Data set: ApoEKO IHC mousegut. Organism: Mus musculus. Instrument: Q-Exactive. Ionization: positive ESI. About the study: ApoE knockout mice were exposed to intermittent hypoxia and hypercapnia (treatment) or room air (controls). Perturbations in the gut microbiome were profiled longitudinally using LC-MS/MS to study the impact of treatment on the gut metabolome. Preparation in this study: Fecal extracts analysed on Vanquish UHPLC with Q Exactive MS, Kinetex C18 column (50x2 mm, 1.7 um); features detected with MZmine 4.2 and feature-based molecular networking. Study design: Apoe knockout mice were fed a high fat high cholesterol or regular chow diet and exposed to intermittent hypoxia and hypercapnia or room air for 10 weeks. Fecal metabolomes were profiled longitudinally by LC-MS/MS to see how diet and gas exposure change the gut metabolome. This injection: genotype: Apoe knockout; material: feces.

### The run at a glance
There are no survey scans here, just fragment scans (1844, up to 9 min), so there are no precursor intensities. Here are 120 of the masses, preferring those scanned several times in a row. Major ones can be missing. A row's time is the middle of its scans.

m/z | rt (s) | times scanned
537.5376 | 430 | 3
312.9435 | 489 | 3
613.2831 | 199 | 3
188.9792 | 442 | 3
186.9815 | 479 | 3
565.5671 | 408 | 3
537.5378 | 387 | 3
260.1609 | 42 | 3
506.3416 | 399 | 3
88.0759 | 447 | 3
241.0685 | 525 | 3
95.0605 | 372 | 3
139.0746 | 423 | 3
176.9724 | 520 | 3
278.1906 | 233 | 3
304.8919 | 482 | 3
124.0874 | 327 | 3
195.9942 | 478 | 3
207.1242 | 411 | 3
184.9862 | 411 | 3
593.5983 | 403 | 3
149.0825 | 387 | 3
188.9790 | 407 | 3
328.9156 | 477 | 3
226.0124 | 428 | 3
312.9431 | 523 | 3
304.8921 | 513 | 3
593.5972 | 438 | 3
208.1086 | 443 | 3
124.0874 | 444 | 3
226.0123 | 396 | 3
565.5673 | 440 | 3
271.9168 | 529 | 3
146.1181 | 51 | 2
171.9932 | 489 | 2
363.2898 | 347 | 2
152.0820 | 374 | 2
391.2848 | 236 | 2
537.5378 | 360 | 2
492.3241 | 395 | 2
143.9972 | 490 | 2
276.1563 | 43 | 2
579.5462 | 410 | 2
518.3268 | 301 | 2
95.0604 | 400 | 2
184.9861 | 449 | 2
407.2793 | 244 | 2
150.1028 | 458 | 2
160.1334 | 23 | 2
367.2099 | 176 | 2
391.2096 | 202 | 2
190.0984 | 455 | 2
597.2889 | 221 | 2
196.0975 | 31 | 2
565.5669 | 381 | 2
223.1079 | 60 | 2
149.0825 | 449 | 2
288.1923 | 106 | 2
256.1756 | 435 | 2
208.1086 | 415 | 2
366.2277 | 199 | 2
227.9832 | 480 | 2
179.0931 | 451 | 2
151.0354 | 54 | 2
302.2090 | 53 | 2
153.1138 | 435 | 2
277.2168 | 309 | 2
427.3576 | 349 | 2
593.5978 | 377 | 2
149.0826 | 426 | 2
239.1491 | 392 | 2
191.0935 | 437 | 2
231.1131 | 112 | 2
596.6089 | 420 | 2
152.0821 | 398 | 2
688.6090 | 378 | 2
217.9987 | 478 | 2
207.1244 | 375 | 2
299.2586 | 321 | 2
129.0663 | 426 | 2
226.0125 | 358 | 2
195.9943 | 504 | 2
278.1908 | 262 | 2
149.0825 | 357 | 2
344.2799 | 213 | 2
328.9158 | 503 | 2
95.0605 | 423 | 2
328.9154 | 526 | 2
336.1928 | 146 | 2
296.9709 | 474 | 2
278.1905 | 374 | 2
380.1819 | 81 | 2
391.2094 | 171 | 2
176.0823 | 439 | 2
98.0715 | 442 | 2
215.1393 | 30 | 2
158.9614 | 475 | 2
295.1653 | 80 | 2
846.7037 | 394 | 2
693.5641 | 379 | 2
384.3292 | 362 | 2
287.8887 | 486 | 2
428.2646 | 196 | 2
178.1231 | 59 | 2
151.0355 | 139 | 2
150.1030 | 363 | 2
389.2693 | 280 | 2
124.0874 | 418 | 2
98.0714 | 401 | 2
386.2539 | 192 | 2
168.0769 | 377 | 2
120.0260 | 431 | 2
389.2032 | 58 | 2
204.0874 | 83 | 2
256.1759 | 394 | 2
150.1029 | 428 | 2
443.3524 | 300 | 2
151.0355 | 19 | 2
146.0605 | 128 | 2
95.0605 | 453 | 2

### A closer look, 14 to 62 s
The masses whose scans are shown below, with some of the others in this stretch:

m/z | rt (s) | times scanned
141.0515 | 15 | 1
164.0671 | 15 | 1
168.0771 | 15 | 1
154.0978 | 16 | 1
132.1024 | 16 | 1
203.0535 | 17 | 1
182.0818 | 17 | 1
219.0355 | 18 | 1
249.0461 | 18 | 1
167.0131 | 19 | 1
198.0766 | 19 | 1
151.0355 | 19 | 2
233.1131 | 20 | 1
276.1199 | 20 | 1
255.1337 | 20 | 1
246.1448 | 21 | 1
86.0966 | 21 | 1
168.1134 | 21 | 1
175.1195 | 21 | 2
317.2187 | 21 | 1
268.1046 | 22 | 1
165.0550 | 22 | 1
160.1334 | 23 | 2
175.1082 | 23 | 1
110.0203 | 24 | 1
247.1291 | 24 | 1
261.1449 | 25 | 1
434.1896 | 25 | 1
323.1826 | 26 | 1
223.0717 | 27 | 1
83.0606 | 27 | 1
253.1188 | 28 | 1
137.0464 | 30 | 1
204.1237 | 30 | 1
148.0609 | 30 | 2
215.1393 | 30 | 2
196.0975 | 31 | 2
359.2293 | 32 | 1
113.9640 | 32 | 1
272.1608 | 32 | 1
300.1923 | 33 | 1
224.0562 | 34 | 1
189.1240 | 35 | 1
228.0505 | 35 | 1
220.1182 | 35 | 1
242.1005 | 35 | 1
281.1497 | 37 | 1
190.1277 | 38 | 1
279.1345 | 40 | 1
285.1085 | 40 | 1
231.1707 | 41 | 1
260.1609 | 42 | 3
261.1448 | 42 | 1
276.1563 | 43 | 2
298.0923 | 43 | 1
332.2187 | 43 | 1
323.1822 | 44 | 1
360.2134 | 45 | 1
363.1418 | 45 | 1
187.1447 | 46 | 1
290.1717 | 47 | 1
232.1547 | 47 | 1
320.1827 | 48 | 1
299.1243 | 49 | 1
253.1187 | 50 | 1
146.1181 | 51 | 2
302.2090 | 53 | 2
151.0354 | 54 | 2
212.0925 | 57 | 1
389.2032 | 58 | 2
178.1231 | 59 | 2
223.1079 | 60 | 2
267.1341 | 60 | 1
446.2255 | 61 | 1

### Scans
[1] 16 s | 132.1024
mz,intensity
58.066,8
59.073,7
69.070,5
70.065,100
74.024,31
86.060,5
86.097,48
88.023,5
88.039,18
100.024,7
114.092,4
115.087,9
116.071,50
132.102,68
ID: Tentatively Leucine, CC(C)CC(N)C(=O)O or a related isomer (C6H13NO2, [M+H]+). Estimated probability 0.52.
Peaks: 132.102 precursor; 116.071 C5H10NO2+; 88.039 C3H6NO2+; 86.097 C5H12N+; 86.060 C4H8NO+; 74.024 C2H4NO2+; 70.065 C4H8N+; 69.070 C5H9+; 58.066 C3H8N+

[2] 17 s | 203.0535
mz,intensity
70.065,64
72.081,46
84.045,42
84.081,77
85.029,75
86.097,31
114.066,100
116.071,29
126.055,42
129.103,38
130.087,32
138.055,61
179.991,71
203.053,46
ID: Fragments with one fitting formula: 138.055 C7H8NO2+, 126.055 C6H8NO2+, 85.029 C4H5O2+, 84.045 C4H6NO+. Commonly read as 84.045 (glutamate or glutamine fragment), though other structures fit. Formula: undetermined. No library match.

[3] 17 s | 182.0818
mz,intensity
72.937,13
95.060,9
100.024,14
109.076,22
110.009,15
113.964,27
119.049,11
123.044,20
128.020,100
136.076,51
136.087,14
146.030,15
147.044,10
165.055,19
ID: Likely Tyrosine, NC(Cc1ccc(O)cc1)C(=O)O (C9H11NO3, [M+H]+). Much of the strong signal is not assigned to this ion.

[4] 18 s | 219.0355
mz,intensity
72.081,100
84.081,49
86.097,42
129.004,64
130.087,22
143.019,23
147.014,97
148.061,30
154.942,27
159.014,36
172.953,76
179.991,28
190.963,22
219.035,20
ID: Precursor loses C2H4O2 to 159.014. Fragments with one fitting formula: 148.061 C5H10NO4+. Formula: undetermined. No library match.

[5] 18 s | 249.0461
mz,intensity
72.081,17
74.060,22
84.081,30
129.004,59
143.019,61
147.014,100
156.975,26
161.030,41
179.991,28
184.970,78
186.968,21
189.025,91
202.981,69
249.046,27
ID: Precursor loses C2H4O2 to 189.025. Formula: undetermined. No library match.

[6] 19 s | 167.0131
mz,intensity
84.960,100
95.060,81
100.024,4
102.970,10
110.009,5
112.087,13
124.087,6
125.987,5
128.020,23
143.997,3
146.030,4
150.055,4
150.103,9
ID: Likely inorganic or metal-containing ion. A better scan would help confirm this. Estimated probability 0.78.

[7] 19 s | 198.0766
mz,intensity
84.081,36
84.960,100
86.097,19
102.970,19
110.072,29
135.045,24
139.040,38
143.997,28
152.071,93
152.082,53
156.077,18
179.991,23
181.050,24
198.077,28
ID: C9H12NO4+; most likely C9H11NO4 as [M+H]+. No structure assigned.

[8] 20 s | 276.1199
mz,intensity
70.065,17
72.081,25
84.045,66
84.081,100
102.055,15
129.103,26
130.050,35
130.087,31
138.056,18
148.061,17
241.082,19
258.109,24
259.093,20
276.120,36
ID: C10H18N3O6+; most likely C10H17N3O6 as [M+H]+. No structure assigned. Estimated probability 0.96.
Chance of each structure for C10H17N3O6 [M+H]+: 0.10 Gln-Glu, NC(=O)CCC(N)C(=O)NC(CCC(=O)O)C(=O)O; 0.90 not listed
Peaks: 276.120 precursor; 259.093 C10H15N2O6+; 258.109 C10H16N3O5+; 241.082 C10H13N2O5+; 148.061 C5H10NO4+; 138.056 C7H8NO2+; 130.087 C6H12NO2+; 130.050 C5H8NO3+; 129.103 C6H13N2O+; 102.055 C4H8NO2+; 84.081 C5H10N+; 84.045 C4H6NO+; 72.081 C4H10N+; 70.065 C4H8N+

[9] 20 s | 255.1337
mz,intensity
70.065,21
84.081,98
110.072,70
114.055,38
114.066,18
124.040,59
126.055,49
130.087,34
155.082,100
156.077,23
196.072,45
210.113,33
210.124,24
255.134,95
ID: Precursor loses CH3NO to 210.113. Fragments with one fitting formula: 155.082 C7H11N2O2+, 130.087 C6H12NO2+, 126.055 C6H8NO2+, 124.040 C6H6NO2+, 114.055 C5H8NO2+, 110.072 C5H8N3+, 84.081 C5H10N+, 70.065 C4H8N+. Commonly read as 110.072 (histidine immonium), 84.081 (lysine or pipecolate immonium), 70.065 (proline immonium), though other structures fit. Formula: undetermined. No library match.

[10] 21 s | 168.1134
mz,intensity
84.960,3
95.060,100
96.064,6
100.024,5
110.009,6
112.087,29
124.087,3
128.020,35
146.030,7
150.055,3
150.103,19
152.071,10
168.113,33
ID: C8H14N3O+; most likely C8H13N3O as [M+H]+. No structure assigned. Estimated probability 0.97. Likely class: Azoles.
Chance of each structure for C8H13N3O [M+H]+: 0.11 N-[2-(1H-imidazol-5-yl)ethyl]propanamide, CCC(=O)NCCc1cnc[nH]1 (in silico); 0.89 not listed
Peaks: 168.113 precursor; 150.103 C8H12N3+; 112.087 C5H10N3+; 95.060 C5H7N2+

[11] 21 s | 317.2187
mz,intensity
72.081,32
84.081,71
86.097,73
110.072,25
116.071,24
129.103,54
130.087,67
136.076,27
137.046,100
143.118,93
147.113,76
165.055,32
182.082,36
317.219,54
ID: C14H29N4O4+; most likely C14H28N4O4 as [M+H]+. No structure assigned. Estimated probability 0.99. Likely class: Polypeptides.
Chance of each structure for C14H28N4O4 [M+H]+: 0.06 glycylisoleucyllysine, CCC(C)C(NC(=O)CN)C(=O)NC(CCCCN)C(=O)O; 0.03 leucylglycyllysine, CC(C)CC(N)C(=O)NCC(=O)NC(CCCCN)C(=O)O; 0.03 isoleucylglycyllysine, CCC(C)C(N)C(=O)NCC(=O)NC(CCCCN)C(=O)O; 0.88 not listed
Peaks: 317.219 precursor; 165.055 C9H9O3+; 147.113 C6H15N2O2+; 143.118 C7H15N2O+; 137.046 C5H5N4O+; 136.076 C8H10NO+; 130.087 C6H12NO2+; 129.103 C6H13N2O+; 116.071 C5H10NO2+; 110.072 C5H8N3+; 86.097 C5H12N+; 84.081 C5H10N+; 72.081 C4H10N+

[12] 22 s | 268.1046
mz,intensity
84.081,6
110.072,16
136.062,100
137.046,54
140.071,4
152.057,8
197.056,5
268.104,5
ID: Likely Adenosine, Nc1ncnc2c1ncn2C1OC(CO)C(O)C1O (C10H13N5O4, [M+H]+). Estimated probability 0.78.
Chance of each structure for C10H13N5O4 [M+H]+: 0.78 Adenosine, Nc1ncnc2c1ncn2C1OC(CO)C(O)C1O; 0.22 not listed
Peaks: 268.104 precursor; 197.056 C8H9N2O4+; 152.057 C5H6N5O+; 140.071 C7H10NO2+; 137.046 C5H5N4O+; 136.062 C5H6N5+ protonated adenine; 110.072 C5H8N3+; 84.081 C5H10N+

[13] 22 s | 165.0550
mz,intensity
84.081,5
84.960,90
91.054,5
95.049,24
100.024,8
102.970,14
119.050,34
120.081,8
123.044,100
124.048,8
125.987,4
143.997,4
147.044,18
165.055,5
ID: Appears at about the same time as scan 3, and the two masses fit one molecule, C9H11NO3, as [M+H]+ there and [M+H-NH3]+ here. That would make the ion C9H9O3+.
Peaks: 165.055 precursor; 147.044 C9H7O2+; 123.044 C7H7O2+; 119.050 C8H7O+; 95.049 C6H7O+; 91.054 C7H7+

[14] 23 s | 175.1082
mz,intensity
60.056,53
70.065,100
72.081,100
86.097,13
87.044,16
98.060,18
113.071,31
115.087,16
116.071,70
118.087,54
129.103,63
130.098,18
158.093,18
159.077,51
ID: Tentatively Gly-Val, CC(C)C(NC(=O)CN)C(=O)O or a related isomer (C7H14N2O3, [M+H]+). Estimated probability 0.58.
Chance of each structure for C7H14N2O3 [M+H]+: 0.44 Gly-Val, CC(C)C(NC(=O)CN)C(=O)O; 0.56 not listed
Peaks: 159.077 C6H11N2O3+; 129.103 C6H13N2O+; 118.087 C5H12NO2+; 116.071 C5H10NO2+; 115.087 C5H11N2O+; 113.071 C5H9N2O+; 98.060 C5H8NO+; 87.044 C4H7O2+; 86.097 C5H12N+; 72.081 C4H10N+; 70.065 C4H8N+

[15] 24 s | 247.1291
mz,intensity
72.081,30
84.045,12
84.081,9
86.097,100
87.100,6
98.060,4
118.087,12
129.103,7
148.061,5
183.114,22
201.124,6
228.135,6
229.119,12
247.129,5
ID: C10H19N2O5+; most likely C10H18N2O5 as [M+H]+. No structure assigned. Estimated probability 0.98.
Chance of each structure for C10H18N2O5 [M+H]+: 0.13 Ile-Asp, CCC(C)C(N)C(=O)NC(CC(=O)O)C(=O)O; 0.11 Leu-Asp, CC(C)CC(N)C(=O)NC(CC(=O)O)C(=O)O; 0.07 Asp-Ile, CCC(C)C(NC(=O)C(N)CC(=O)O)C(=O)O; 0.69 not listed
Peaks: 247.129 precursor; 229.119 C10H17N2O4+; 201.124 C9H17N2O3+; 183.114 C9H15N2O2+; 148.061 C5H10NO4+; 129.103 C6H13N2O+; 118.087 C5H12NO2+; 98.060 C5H8NO+; 86.097 C5H12N+; 84.081 C5H10N+; 84.045 C4H6NO+; 72.081 C4H10N+

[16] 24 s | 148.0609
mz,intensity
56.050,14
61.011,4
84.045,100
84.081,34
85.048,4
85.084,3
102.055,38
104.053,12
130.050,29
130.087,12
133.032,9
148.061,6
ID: The ion is C5H10NO4+. Estimated probability 1.00.
Peaks: 148.061 precursor; 130.050 C5H8NO3+; 102.055 C4H8NO2+; 84.045 C4H6NO+; 56.050 C3H6N+

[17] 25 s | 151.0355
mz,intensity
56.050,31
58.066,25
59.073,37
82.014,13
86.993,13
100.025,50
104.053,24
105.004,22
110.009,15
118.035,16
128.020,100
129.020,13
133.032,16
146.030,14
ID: Likely magnesium adduct ion: MgC5H7N2O2+. A better scan would help confirm this. Estimated probability 0.77.

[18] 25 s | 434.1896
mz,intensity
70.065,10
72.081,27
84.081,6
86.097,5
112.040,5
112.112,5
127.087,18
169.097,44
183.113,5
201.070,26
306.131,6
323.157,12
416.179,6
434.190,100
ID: C17H32N5O4S2+; most likely C17H31N5O4S2 as [M+H]+. No structure assigned. Estimated probability 0.87.
Peaks: 434.190 precursor; 416.179 C17H30N5O3S2+; 323.157 C12H27N4O2S2+; 306.131 C12H24N3O2S2+; 183.113 C9H15N2O2+; 169.097 C8H13N2O2+; 127.087 C6H11N2O+; 112.112 C7H14N+; 112.040 C5H6NO2+; 86.097 C5H12N+; 84.081 C5H10N+; 72.081 C4H10N+; 70.065 C4H8N+

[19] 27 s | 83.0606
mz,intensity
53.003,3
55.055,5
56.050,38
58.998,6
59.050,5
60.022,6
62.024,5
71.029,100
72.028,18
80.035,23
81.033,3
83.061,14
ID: The ion is C4H7N2+. A better scan would help confirm this. Much of the strong signal is not assigned to this ion.

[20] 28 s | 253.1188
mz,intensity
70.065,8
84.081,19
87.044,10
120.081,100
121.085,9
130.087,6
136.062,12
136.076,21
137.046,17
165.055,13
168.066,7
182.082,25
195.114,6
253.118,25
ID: Tentatively H-Phe-Ser-OH, NC(Cc1ccccc1)C(=O)NC(CO)C(=O)O or a related isomer (C12H16N2O4, [M+H]+). Estimated probability 0.52.
Chance of each structure for C12H16N2O4 [M+H]+: 0.40 H-Phe-Ser-OH, NC(Cc1ccccc1)C(=O)NC(CO)C(=O)O; 0.07 CC(N)C(=O)NC(Cc1ccc(O)cc1)C(=O)O; 0.53 not listed
Peaks: 253.118 precursor; 195.114 C10H15N2O2+; 182.082 C9H12NO3+; 168.066 C8H10NO3+; 165.055 C9H9O3+; 136.076 C8H10NO+; 130.087 C6H12NO2+; 120.081 C8H10N+; 87.044 C4H7O2+; 84.081 C5H10N+; 70.065 C4H8N+

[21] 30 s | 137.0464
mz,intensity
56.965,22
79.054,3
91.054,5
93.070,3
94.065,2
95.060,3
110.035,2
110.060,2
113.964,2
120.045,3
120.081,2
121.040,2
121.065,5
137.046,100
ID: Best ion formula, uncertain: C5H5N4O+.

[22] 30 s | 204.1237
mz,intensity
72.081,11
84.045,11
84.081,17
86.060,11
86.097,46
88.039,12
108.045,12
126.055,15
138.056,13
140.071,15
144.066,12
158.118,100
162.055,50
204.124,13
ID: The ion is C9H18NO4+. Estimated probability 0.99.
Peaks: 204.124 precursor; 158.118 C8H16NO2+; 144.066 C6H10NO3+; 140.071 C7H10NO2+; 138.056 C7H8NO2+; 126.055 C6H8NO2+; 108.045 C6H6NO+; 88.039 C3H6NO2+; 86.097 C5H12N+; 86.060 C4H8NO+; 84.081 C5H10N+; 84.045 C4H6NO+; 72.081 C4H10N+

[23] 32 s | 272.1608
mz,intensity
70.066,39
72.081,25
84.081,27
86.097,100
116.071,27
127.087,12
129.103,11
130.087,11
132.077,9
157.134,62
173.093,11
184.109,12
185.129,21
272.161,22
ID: C12H22N3O4+; most likely C12H21N3O4 as [M+H]+. No structure assigned. Estimated probability 0.95.
Chance of each structure for C12H21N3O4 [M+H]+: 0.14 Gly-Pro-Val, CC(C)C(NC(=O)C1CCCN1C(=O)CN)C(=O)O; 0.86 not listed
Peaks: 272.161 precursor; 185.129 C9H17N2O2+; 184.109 C8H14N3O2+; 173.093 C7H13N2O3+; 157.134 C8H17N2O+; 132.077 C4H10N3O2+; 130.087 C6H12NO2+; 129.103 C6H13N2O+; 127.087 C6H11N2O+; 116.071 C5H10NO2+; 86.097 C5H12N+; 84.081 C5H10N+; 72.081 C4H10N+; 70.066 C4H8N+

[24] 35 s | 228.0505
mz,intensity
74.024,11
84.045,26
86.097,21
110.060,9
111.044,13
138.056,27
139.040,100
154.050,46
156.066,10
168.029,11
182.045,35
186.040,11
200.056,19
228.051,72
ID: C9H10NO6+; most likely C9H9NO6 as [M+H]+. No structure assigned. Estimated probability 0.73.
Peaks: 228.051 precursor; 200.056 C8H10NO5+; 186.040 C7H8NO5+; 182.045 C8H8NO4+; 168.029 C7H6NO4+; 156.066 C7H10NO3+; 154.050 C7H8NO3+; 139.040 C7H7O3+; 138.056 C7H8NO2+; 111.044 C6H7O2+; 110.060 C6H8NO+; 84.045 C4H6NO+; 74.024 C2H4NO2+

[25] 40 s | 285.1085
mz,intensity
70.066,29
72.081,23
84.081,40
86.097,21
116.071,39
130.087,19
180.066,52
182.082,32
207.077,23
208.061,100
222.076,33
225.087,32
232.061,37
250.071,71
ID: The ion is C12H17N2O6+. Estimated probability 0.99.
Peaks: 250.071 C12H12NO5+; 232.061 C12H10NO4+; 225.087 C10H13N2O4+; 222.076 C11H12NO4+; 208.061 C10H10NO4+; 207.077 C10H11N2O3+; 182.082 C9H12NO3+; 180.066 C9H10NO3+; 130.087 C6H12NO2+; 116.071 C5H10NO2+; 86.097 C5H12N+; 84.081 C5H10N+; 72.081 C4H10N+; 70.066 C4H8N+

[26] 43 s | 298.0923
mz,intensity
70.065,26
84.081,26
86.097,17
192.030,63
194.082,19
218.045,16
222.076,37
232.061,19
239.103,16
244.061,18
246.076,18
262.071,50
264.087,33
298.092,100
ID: Best ion formula, uncertain: C13H16NO7+. Estimated probability 0.54.
Peaks: 298.092 precursor; 262.071 C13H12NO5+; 244.061 C13H10NO4+; 232.061 C12H10NO4+; 222.076 C11H12NO4+; 218.045 C11H8NO4+; 194.082 C10H12NO3+; 192.030 C9H6NO4+; 86.097 C5H12N+; 84.081 C5H10N+; 70.065 C4H8N+

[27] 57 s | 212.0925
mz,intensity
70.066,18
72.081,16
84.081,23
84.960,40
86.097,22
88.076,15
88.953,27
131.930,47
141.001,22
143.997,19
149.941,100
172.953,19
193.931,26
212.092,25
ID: Best ion formula, uncertain: C10H14NO4+. This spectrum alone may not be enough to confirm it. Much of the strong signal is not assigned to this ion.

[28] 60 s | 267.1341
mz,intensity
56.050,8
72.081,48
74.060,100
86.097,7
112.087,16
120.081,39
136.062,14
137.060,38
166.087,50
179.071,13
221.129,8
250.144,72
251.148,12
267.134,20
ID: [M+H]+ of C13H18N2O4; probably H-Thr-Phe-OH, CC(O)C(N)C(=O)NC(Cc1ccccc1)C(=O)O or a near isomer. Estimated probability 0.80. Likely class: Carboxylic acids and derivatives.
Peaks: 267.134 precursor; 221.129 C12H17N2O2+; 179.071 C10H11O3+; 166.087 C9H12NO2+; 137.060 C8H9O2+; 120.081 C8H10N+; 86.097 C5H12N+; 74.060 C3H8NO+; 72.081 C4H10N+; 56.050 C3H6N+

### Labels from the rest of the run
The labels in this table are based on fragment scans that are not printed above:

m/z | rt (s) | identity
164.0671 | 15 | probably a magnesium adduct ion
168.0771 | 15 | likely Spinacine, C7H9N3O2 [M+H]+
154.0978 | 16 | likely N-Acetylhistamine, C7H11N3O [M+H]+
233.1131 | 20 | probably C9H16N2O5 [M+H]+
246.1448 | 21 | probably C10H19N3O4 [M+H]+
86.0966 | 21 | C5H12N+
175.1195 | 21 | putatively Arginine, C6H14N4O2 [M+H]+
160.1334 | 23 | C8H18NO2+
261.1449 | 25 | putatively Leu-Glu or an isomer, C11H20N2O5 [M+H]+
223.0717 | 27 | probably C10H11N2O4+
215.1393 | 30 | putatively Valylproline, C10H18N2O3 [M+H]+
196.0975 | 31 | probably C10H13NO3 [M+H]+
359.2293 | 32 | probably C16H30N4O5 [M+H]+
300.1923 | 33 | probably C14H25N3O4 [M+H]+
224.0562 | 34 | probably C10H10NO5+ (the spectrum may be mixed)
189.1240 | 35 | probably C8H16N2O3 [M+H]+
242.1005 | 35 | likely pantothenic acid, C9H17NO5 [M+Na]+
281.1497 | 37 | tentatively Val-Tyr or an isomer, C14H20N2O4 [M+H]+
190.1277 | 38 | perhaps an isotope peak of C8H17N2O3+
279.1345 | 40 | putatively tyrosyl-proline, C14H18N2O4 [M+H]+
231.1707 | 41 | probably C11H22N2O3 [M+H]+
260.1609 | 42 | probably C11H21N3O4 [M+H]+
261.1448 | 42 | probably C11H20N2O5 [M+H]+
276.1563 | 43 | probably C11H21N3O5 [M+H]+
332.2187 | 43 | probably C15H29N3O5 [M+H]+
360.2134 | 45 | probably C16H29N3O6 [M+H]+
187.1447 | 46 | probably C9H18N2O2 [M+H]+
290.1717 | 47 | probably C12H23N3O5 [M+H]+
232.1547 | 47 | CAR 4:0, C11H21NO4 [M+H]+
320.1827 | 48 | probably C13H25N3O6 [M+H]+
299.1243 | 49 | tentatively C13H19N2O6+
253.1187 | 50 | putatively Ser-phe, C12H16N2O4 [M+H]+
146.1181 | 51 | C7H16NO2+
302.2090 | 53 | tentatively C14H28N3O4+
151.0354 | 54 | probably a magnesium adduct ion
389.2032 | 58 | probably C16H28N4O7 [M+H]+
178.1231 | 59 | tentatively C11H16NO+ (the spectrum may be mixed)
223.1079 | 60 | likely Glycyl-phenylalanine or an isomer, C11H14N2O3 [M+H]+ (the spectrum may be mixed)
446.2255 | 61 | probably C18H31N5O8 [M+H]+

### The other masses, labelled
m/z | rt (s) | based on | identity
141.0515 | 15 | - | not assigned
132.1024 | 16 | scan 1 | tentatively Leucine or an isomer, C6H13NO2 [M+H]+
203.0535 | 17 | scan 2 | not assigned
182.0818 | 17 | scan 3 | likely Tyrosine, C9H11NO3 [M+H]+ (the spectrum may be mixed)
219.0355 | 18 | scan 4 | not assigned
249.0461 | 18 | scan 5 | not assigned
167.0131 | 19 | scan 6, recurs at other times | probably an inorganic or metal-containing ion (perhaps background, or a peak's tail)
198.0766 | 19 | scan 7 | probably C9H11NO4 [M+H]+
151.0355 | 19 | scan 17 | probably a magnesium adduct ion
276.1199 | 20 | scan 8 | probably C10H17N3O6 [M+H]+
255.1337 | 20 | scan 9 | not assigned
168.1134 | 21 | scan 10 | probably C8H13N3O [M+H]+
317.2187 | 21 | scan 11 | probably C14H28N4O4 [M+H]+
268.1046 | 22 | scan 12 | likely Adenosine, C10H13N5O4 [M+H]+
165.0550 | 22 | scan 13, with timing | probably [M+H-NH3]+ of the molecule that gives 182.0818 (likely Tyrosine)
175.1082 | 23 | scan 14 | tentatively Gly-Val or an isomer, C7H14N2O3 [M+H]+
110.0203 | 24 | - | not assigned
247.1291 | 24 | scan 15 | probably C10H18N2O5 [M+H]+
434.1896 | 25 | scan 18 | probably C17H31N5O4S2 [M+H]+
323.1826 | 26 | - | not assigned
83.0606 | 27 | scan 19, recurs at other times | probably C4H7N2+ (the spectrum may be mixed) (perhaps background, or a peak's tail)
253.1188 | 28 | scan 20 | tentatively H-Phe-Ser-OH or an isomer, C12H16N2O4 [M+H]+
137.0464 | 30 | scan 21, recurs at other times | tentatively C5H5N4O+ (perhaps background, or a peak's tail)
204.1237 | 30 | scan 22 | C9H18NO4+
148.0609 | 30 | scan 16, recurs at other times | C5H10NO4+ (perhaps background, or a peak's tail)
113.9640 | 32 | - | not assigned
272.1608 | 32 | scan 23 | probably C12H21N3O4 [M+H]+
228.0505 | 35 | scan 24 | probably C9H9NO6 [M+H]+
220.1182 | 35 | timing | probably [M+H]+ of the molecule that gives 242.1005 (likely pantothenic acid)
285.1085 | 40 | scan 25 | C12H17N2O6+
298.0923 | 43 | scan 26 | tentatively C13H16NO7+
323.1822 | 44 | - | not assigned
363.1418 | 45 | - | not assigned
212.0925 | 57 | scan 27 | tentatively C10H14NO4+ (the spectrum may be mixed)
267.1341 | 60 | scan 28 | likely H-Thr-Phe-OH or an isomer, C13H18N2O4 [M+H]+

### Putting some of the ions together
- At 17 s, 2 masses probably come from one molecule, likely Tyrosine (C9H11NO3): 182.0818 [M+H]+ and 165.0550 [M+H-NH3]+.
- At 35 s, 2 masses probably come from one molecule, likely pantothenic acid (C9H17NO5): 242.1005 [M+Na]+ and 220.1182 [M+H]+.